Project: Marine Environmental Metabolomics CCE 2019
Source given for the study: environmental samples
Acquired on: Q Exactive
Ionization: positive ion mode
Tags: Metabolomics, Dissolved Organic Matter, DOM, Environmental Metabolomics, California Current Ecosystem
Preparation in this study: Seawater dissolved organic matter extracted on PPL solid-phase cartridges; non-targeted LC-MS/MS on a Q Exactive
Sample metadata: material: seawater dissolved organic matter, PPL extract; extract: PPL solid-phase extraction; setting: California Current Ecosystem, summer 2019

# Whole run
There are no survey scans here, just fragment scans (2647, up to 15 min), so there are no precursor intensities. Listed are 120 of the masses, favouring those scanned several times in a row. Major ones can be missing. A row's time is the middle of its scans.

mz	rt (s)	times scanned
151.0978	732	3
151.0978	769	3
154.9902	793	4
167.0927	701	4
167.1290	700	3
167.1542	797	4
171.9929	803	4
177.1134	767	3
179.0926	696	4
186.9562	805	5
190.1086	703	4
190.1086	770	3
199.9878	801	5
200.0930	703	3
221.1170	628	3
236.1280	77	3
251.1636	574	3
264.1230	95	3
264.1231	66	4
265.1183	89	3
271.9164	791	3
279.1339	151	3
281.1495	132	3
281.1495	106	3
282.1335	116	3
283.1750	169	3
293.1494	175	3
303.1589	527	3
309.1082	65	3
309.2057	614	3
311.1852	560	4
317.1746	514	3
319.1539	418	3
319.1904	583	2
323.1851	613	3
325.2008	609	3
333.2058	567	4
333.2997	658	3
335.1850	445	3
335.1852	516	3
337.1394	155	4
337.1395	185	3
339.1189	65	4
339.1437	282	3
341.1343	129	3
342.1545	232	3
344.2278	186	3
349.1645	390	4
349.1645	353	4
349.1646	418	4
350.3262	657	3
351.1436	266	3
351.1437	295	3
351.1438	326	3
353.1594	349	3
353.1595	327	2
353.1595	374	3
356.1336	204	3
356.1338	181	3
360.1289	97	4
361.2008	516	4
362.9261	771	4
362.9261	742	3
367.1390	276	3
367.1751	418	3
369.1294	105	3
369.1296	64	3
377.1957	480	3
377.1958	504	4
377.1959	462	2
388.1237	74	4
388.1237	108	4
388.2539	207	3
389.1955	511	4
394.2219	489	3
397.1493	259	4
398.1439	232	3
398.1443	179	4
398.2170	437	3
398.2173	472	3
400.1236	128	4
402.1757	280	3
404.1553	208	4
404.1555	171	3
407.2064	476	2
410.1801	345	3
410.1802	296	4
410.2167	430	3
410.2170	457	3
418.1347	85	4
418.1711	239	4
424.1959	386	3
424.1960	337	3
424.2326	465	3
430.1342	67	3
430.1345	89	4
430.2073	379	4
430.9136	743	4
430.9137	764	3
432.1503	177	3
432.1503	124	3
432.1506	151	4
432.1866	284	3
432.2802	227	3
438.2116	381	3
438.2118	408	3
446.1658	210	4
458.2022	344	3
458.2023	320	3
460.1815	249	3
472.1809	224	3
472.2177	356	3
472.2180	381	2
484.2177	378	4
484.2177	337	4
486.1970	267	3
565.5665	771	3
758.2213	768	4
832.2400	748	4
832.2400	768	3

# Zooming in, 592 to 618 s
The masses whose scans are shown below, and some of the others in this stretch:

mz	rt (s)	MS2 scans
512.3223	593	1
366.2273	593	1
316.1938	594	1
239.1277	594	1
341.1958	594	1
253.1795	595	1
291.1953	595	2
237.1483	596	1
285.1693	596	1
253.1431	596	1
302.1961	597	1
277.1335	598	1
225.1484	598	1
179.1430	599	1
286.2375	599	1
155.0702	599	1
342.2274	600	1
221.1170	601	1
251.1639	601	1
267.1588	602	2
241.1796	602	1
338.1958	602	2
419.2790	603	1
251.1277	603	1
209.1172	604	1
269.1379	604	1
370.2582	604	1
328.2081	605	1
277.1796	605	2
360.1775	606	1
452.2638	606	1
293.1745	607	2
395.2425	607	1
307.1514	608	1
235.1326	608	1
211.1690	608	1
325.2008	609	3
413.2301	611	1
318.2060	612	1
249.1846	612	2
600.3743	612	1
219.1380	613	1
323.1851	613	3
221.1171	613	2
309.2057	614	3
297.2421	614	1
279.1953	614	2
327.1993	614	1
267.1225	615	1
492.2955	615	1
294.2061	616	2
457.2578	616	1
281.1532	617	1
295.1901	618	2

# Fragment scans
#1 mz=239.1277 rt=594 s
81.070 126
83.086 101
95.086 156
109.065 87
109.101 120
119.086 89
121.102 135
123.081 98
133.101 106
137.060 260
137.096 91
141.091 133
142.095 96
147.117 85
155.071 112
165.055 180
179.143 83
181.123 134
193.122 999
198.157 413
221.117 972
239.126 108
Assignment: C13H19O4+; most likely C13H18O4 as [M+H]+. No structure assigned. A better scan would help confirm this.
Assigned peaks:
- 81.070: C6H9+
- 83.086: C6H11+
- 95.086: C7H11+
- 109.065: C7H9O+
- 109.101: C8H13+
- 119.086: C9H11+
- 121.102: C9H13+
- 123.081: C8H11O+
- 133.101: C10H13+
- 137.060: C8H9O2+
- 137.096: C9H13O+
- 141.091: C8H13O2+
- 147.117: C11H15+
- 155.071: C8H11O3+
- 165.055: C9H9O3+
- 181.123: C11H17O2+
- 193.122: C12H17O2+
- 221.117: C13H17O3+
- 239.126: precursor

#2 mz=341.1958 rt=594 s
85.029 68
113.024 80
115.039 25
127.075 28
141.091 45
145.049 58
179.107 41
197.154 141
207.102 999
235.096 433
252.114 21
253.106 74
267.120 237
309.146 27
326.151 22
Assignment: C18H29O6+; most likely C18H28O6 as [M+H]+. No structure assigned.
Assigned peaks:
- 85.029: C4H5O2+
- 113.024: C5H5O3+
- 141.091: C8H13O2+
- 145.049: C6H9O4+
- 179.107: C11H15O2+
- 197.154: C12H21O2+
- 207.102: C12H15O3+

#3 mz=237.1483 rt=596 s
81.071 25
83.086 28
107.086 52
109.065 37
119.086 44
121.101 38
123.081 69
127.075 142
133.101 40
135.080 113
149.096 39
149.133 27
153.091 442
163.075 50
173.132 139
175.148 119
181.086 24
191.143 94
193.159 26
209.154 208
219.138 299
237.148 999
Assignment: C14H21O3+; most likely C14H20O3 as [M+H]+. No structure assigned.
Assigned peaks:
- 81.071: C6H9+
- 83.086: C6H11+
- 107.086: C8H11+
- 109.065: C7H9O+
- 119.086: C9H11+
- 121.101: C9H13+
- 123.081: C8H11O+
- 127.075: C7H11O2+
- 133.101: C10H13+
- 135.080: C9H11O+
- 149.096: C10H13O+
- 149.133: C11H17+
- 153.091: C9H13O2+
- 163.075: C10H11O2+
- 173.132: C13H17+
- 175.148: C13H19+
- 181.086: C10H13O3+
- 191.143: C13H19O+
- 193.159: C13H21O+
- 209.154: C13H21O2+
- 219.138: C14H19O2+
- 237.148: precursor

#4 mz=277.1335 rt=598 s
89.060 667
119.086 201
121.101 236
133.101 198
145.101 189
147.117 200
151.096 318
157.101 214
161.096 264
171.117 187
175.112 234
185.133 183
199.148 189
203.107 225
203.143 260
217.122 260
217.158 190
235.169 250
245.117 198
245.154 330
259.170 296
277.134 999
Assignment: By mass alone: 171.117 C13H15+, 161.096 C11H13O+, 147.117 C11H15+, 133.101 C10H13+, 121.101 C9H13+, 89.060 C4H9O2+. Possible markers: 89.060 (polyethylene glycol unit). Formula: undetermined. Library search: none.

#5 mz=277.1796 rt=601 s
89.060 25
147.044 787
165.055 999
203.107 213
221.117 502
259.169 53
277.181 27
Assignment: Tentatively 3,5-Di-tert-butyl-4-hydroxycinnamic acid, (E)-, CC(C)(C)c1cc(C=CC(=O)O)cc(C(C)(C)C)c1O (C17H24O3, [M+H]+).
Ranked candidates for C17H24O3 [M+H]+:
- 3,5-Di-tert-butyl-4-hydroxycinnamic acid, (E)-, CC(C)(C)c1cc(C=CC(=O)O)cc(C(C)(C)C)c1O: 70%
- 6,8-ditert-butyl-2-hydroxy-2,3-dihydrochromen-4-one, CC(C)(C)c1cc2c(c(C(C)(C)C)c1)OC(O)CC2=O: 4%
- something else: 26%
Assigned peaks:
- 147.044: C9H7O2+
- 165.055: C9H9O3+
- 203.107: C13H15O2+
- 221.117: C13H17O3+
- 277.181: precursor

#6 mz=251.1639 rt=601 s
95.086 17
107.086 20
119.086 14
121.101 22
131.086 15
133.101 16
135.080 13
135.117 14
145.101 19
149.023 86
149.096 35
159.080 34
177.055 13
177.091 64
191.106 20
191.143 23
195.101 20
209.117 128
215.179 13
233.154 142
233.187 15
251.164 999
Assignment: C15H23O3+; most likely C15H22O3 as [M+H]+. No structure assigned.
Assigned peaks:
- 95.086: C7H11+
- 107.086: C8H11+
- 119.086: C9H11+
- 121.101: C9H13+
- 131.086: C10H11+
- 133.101: C10H13+
- 135.080: C9H11O+
- 135.117: C10H15+
- 149.096: C10H13O+
- 177.091: C11H13O2+
- 191.106: C12H15O2+
- 191.143: C13H19O+
- 195.101: C11H15O3+
- 209.117: C12H17O3+
- 233.154: C15H21O2+
- 251.164: precursor

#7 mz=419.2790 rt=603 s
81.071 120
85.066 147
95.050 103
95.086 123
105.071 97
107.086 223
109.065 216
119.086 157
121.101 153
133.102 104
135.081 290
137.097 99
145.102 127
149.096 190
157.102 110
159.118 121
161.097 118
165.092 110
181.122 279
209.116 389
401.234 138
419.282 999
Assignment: The ion is C25H39O5+.
Assigned peaks:
- 81.071: C6H9+
- 85.066: C5H9O+
- 95.050: C6H7O+
- 95.086: C7H11+
- 105.071: C8H9+
- 107.086: C8H11+
- 109.065: C7H9O+
- 119.086: C9H11+
- 121.101: C9H13+
- 133.102: C10H13+
- 135.081: C9H11O+
- 137.097: C9H13O+
- 149.096: C10H13O+
- 157.102: C12H13+
- 159.118: C12H15+
- 161.097: C11H13O+
- 165.092: C10H13O2+
- 181.122: C11H17O2+
- 419.282: precursor

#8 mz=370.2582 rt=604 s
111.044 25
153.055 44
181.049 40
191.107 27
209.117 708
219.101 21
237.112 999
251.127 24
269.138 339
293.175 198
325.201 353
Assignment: Tentative composition C20H36NO5+.

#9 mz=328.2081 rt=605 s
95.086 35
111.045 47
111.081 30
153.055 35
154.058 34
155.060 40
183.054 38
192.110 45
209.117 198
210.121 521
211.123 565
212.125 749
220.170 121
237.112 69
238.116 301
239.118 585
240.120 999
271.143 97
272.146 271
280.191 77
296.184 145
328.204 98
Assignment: Mass differences fit CH4O to 296.184, C4H8 to 272.146. Formula: undetermined. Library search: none.

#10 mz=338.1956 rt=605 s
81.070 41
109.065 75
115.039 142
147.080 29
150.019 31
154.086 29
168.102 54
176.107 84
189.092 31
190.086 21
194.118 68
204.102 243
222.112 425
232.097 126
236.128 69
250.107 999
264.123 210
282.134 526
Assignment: C18H28NO5+; most likely C18H27NO5 as [M+H]+. No structure assigned.
Assigned peaks:
- 81.070: C6H9+
- 109.065: C7H9O+
- 115.039: C5H7O3+
- 168.102: C9H14NO2+
- 176.107: C11H14NO+
- 194.118: C11H16NO2+
- 204.102: C12H14NO2+
- 222.112: C12H16NO3+
- 236.128: C13H18NO3+
- 250.107: C13H16NO4+
- 264.123: C14H18NO4+
- 282.134: C14H20NO5+

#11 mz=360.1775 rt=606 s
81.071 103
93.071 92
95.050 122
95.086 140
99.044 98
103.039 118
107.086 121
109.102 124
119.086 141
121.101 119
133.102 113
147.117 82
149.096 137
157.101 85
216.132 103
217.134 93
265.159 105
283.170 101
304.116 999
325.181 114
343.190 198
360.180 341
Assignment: Appears at about the same time as scan 10, and together they fit one molecule, C18H27NO5, as [M+H]+ there and [M+Na]+ here. So this ion is probably C18H27NNaO5+.
Assigned peaks:
- 81.071: C6H9+
- 93.071: C7H9+
- 95.050: C6H7O+
- 95.086: C7H11+
- 99.044: C5H7O2+
- 103.039: C4H7O3+
- 107.086: C8H11+
- 109.102: C8H13+
- 119.086: C9H11+
- 121.101: C9H13+
- 133.102: C10H13+
- 147.117: C11H15+
- 149.096: C10H13O+
- 157.101: C12H13+
- 304.116: C14H19NNaO5+
- 360.180: precursor

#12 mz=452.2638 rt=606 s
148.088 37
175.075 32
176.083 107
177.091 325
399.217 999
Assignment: Tentative composition C24H38NO7+.
Assigned peaks:
- 176.083: C11H12O2+•
- 177.091: C11H13O2+
- 399.217: C24H31O5+

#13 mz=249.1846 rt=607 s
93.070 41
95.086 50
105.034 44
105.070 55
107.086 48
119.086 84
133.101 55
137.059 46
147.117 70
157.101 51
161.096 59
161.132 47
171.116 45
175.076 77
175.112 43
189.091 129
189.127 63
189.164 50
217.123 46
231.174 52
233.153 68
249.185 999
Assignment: The ion is C16H25O2+.
Assigned peaks:
- 93.070: C7H9+
- 95.086: C7H11+
- 105.034: C7H5O+
- 105.070: C8H9+
- 107.086: C8H11+
- 119.086: C9H11+
- 133.101: C10H13+
- 137.059: C8H9O2+
- 147.117: C11H15+
- 161.096: C11H13O+
- 161.132: C12H17+
- 171.116: C13H15+
- 175.112: C12H15O+
- 189.127: C13H17O+
- 189.164: C14H21+
- 249.185: precursor

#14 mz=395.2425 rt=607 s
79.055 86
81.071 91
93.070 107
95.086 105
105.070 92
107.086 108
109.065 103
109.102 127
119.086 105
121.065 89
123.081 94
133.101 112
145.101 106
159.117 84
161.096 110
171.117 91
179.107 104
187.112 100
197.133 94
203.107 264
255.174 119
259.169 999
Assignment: C22H35O6+; most likely C22H34O6 as [M+H]+. No structure assigned.
Assigned peaks:
- 79.055: C6H7+
- 81.071: C6H9+
- 93.070: C7H9+
- 95.086: C7H11+
- 105.070: C8H9+
- 107.086: C8H11+
- 109.065: C7H9O+
- 109.102: C8H13+
- 119.086: C9H11+
- 121.065: C8H9O+
- 123.081: C8H11O+
- 133.101: C10H13+
- 159.117: C12H15+
- 161.096: C11H13O+
- 171.117: C13H15+
- 179.107: C11H15O2+
- 187.112: C13H15O+
- 197.133: C15H17+
- 203.107: C13H15O2+
- 259.169: C17H23O2+

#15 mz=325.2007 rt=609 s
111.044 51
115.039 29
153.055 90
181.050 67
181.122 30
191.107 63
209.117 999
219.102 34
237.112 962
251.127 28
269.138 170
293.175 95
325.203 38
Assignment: C18H29O5+; most likely C18H28O5 as [M+H]+. No structure assigned.
Assigned peaks:
- 111.044: C6H7O2+
- 153.055: C8H9O3+
- 181.050: C9H9O4+
- 191.107: C12H15O2+
- 209.117: C12H17O3+
- 237.112: C13H17O4+
- 269.138: C14H21O5+
- 293.175: C17H25O4+
- 325.203: precursor

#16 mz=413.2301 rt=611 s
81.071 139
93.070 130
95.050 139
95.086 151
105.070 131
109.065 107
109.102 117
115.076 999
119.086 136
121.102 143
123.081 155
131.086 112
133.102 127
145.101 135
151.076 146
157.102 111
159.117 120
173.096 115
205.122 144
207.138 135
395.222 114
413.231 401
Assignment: By mass alone: 159.117 C12H15+, 157.102 C12H13+, 133.102 C10H13+, 131.086 C10H11+, 123.081 C8H11O+, 121.102 C9H13+, 119.086 C9H11+, 115.076 C6H11O2+, 109.102 C8H13+, 109.065 C7H9O+, 105.070 C8H9+, 95.086 C7H11+, 95.050 C6H7O+, 93.070 C7H9+. Formula: undetermined. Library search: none.

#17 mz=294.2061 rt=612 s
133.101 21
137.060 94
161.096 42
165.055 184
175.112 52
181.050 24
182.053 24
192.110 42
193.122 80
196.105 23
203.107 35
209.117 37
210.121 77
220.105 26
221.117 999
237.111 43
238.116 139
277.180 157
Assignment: C17H28NO3+; most likely C17H24O3 as [M+NH4]+. No structure assigned.
Assigned peaks:
- 137.060: C8H9O2+
- 161.096: C11H13O+
- 165.055: C9H9O3+
- 175.112: C12H15O+
- 193.122: C12H17O2+
- 221.117: C13H17O3+
- 277.180: C17H25O3+

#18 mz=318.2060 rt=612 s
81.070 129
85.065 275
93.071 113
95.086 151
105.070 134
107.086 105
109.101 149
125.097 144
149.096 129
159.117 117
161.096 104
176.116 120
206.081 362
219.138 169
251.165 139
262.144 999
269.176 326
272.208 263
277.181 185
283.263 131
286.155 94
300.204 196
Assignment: Mass differences fit C4H8 to 262.144. By mass alone: 161.096 C11H13O+, 159.117 C12H15+, 149.096 C10H13O+, 125.097 C8H13O+, 109.101 C8H13+, 107.086 C8H11+, 105.070 C8H9+, 95.086 C7H11+, 93.071 C7H9+, 85.065 C5H9O+, 81.070 C6H9+. Formula: undetermined. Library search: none.

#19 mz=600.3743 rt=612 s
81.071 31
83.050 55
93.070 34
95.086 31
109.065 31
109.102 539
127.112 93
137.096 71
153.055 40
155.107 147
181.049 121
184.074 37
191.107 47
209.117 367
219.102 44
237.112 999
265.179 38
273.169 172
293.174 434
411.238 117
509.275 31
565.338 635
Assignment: C31H54NO10+; most likely C31H50O10 as [M+NH4]+. No structure assigned.
Assigned peaks:
- 83.050: C5H7O+
- 109.102: C8H13+
- 127.112: C8H15O+
- 137.096: C9H13O+
- 155.107: C9H15O2+
- 181.049: C9H9O4+
- 191.107: C12H15O2+
- 209.117: C12H17O3+
- 219.102: C13H15O3+
- 237.112: C13H17O4+
- 565.338: C31H49O9+

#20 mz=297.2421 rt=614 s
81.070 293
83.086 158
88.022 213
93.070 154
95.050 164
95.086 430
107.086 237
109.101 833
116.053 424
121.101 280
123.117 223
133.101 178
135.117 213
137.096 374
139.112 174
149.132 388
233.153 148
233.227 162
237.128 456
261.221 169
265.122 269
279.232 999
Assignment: C18H33O3+; most likely C18H32O3 as [M+H]+. No structure assigned.
Assigned peaks:
- 81.070: C6H9+
- 83.086: C6H11+
- 93.070: C7H9+
- 95.050: C6H7O+
- 95.086: C7H11+
- 107.086: C8H11+
- 109.101: C8H13+
- 121.101: C9H13+
- 123.117: C9H15+
- 133.101: C10H13+
- 135.117: C10H15+
- 137.096: C9H13O+
- 139.112: C9H15O+
- 149.132: C11H17+
- 233.227: C17H29+
- 279.232: C18H31O2+

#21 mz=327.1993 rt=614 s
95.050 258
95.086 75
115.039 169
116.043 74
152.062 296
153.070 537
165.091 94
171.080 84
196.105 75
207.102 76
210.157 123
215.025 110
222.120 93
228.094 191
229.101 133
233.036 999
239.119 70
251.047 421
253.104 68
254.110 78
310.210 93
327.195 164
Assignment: Tentative composition C17H28NO5+. What was isolated is the M+1 isotope of that ion.

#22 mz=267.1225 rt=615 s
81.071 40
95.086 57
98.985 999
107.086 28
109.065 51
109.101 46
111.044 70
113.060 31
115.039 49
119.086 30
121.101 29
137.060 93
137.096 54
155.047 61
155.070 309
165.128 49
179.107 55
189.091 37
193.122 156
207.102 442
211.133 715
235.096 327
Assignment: Tentative composition C14H19O5+.
Assigned peaks:
- 81.071: C6H9+
- 95.086: C7H11+
- 109.065: C7H9O+
- 109.101: C8H13+
- 111.044: C6H7O2+
- 115.039: C5H7O3+
- 137.060: C8H9O2+
- 137.096: C9H13O+
- 155.070: C8H11O3+
- 165.128: C11H17O+
- 179.107: C11H15O2+
- 193.122: C12H17O2+
- 207.102: C12H15O3+
- 211.133: C12H19O3+

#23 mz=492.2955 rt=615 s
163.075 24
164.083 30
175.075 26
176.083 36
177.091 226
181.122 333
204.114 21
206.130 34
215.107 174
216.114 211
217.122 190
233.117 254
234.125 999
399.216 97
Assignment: C27H42NO7+; most likely C27H38O7 as [M+NH4]+. No structure assigned.
Assigned peaks:
- 177.091: C11H13O2+
- 181.122: C11H17O2+
- 215.107: C14H15O2+
- 216.114: C14H16O2+•
- 217.122: C14H17O2+
- 233.117: C14H17O3+
- 234.125: C14H18O3+•

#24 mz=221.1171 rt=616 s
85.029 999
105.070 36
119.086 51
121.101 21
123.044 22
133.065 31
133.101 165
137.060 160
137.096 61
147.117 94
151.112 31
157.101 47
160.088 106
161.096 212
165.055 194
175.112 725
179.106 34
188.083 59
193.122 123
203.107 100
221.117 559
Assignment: The ion is C13H17O3+.
Assigned peaks:
- 85.029: C4H5O2+
- 119.086: C9H11+
- 133.101: C10H13+
- 137.060: C8H9O2+
- 137.096: C9H13O+
- 147.117: C11H15+
- 157.101: C12H13+
- 160.088: C11H12O+•
- 161.096: C11H13O+
- 165.055: C9H9O3+
- 175.112: C12H15O+
- 193.122: C12H17O2+
- 203.107: C13H15O2+
- 221.117: precursor

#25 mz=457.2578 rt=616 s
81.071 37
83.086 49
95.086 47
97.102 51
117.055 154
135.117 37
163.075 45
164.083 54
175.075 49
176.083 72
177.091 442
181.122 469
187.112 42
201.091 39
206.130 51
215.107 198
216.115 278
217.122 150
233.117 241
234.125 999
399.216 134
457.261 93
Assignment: Comes out with scan 23, and the two masses fit one molecule, C27H38O7, as [M+NH4]+ there and [M+H-H2O]+ here. The ion is then C27H37O6+.
Assigned peaks:
- 83.086: C6H11+
- 95.086: C7H11+
- 97.102: C7H13+
- 117.055: C5H9O3+
- 163.075: C10H11O2+
- 175.075: C11H11O2+
- 177.091: C11H13O2+
- 181.122: C11H17O2+
- 187.112: C13H15O+
- 215.107: C14H15O2+
- 216.115: C14H16O2+•
- 217.122: C14H17O2+
- 233.117: C14H17O3+
- 234.125: C14H18O3+•
- 457.261: precursor

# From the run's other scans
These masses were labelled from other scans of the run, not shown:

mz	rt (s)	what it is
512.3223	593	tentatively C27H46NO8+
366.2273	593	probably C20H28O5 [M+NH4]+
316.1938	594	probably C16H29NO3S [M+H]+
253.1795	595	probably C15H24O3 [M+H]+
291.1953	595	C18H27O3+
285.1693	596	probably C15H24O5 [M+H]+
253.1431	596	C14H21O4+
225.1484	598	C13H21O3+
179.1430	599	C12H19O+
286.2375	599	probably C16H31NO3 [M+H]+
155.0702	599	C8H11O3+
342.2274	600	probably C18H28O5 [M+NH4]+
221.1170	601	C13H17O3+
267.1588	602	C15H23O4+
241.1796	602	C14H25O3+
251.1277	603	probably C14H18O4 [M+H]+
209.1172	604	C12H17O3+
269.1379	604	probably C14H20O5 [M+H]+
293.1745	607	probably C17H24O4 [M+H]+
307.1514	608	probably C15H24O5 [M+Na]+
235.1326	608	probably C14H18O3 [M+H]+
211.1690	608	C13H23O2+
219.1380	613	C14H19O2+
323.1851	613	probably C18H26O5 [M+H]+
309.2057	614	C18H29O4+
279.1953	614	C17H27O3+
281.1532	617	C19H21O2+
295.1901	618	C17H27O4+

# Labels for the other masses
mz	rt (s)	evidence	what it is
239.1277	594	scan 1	probably C13H18O4 [M+H]+
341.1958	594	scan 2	probably C18H28O6 [M+H]+
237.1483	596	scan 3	probably C14H20O3 [M+H]+
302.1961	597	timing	probably [M+NH4]+ of the molecule that gives 285.1693 (C15H24O5)
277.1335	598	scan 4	unknown
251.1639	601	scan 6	probably C15H22O3 [M+H]+
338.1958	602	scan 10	probably C18H27NO5 [M+H]+
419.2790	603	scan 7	C25H39O5+
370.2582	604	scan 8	tentatively C20H36NO5+
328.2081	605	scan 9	unknown
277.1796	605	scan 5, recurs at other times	tentatively 3,5-Di-tert-butyl-4-hydroxycinnamic acid, (E)-, C17H24O3 [M+H]+, usually a lab contaminant (perhaps background, or a peak's tail)
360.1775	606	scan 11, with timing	probably [M+Na]+ of the molecule that gives 338.1958 (C18H27NO5)
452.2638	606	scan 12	tentatively C24H38NO7+
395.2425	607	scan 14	probably C22H34O6 [M+H]+
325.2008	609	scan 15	probably C18H28O5 [M+H]+
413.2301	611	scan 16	unknown
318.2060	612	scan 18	unknown
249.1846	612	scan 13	C16H25O2+
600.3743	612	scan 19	probably C31H50O10 [M+NH4]+
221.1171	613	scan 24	C13H17O3+
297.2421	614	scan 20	probably C18H32O3 [M+H]+
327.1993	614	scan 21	perhaps an isotope peak of C17H28NO5+
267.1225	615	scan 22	tentatively C14H19O5+
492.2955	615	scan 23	probably C27H38O7 [M+NH4]+
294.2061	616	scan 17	probably C17H24O3 [M+NH4]+
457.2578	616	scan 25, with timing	probably [M+H-H2O]+ of the molecule that gives 492.2955 (C27H38O7)

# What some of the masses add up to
- At 596 s, 2 masses probably come from one molecule, C15H24O5: 285.1693 [M+H]+ and 302.1961 [M+NH4]+.
- At 602 s, 2 masses probably come from one molecule, C18H27NO5: 338.1958 [M+H]+ and 360.1775 [M+Na]+.
- At 615 s, 2 masses probably come from one molecule, C27H38O7: 492.2955 [M+NH4]+ and 457.2578 [M+H-H2O]+.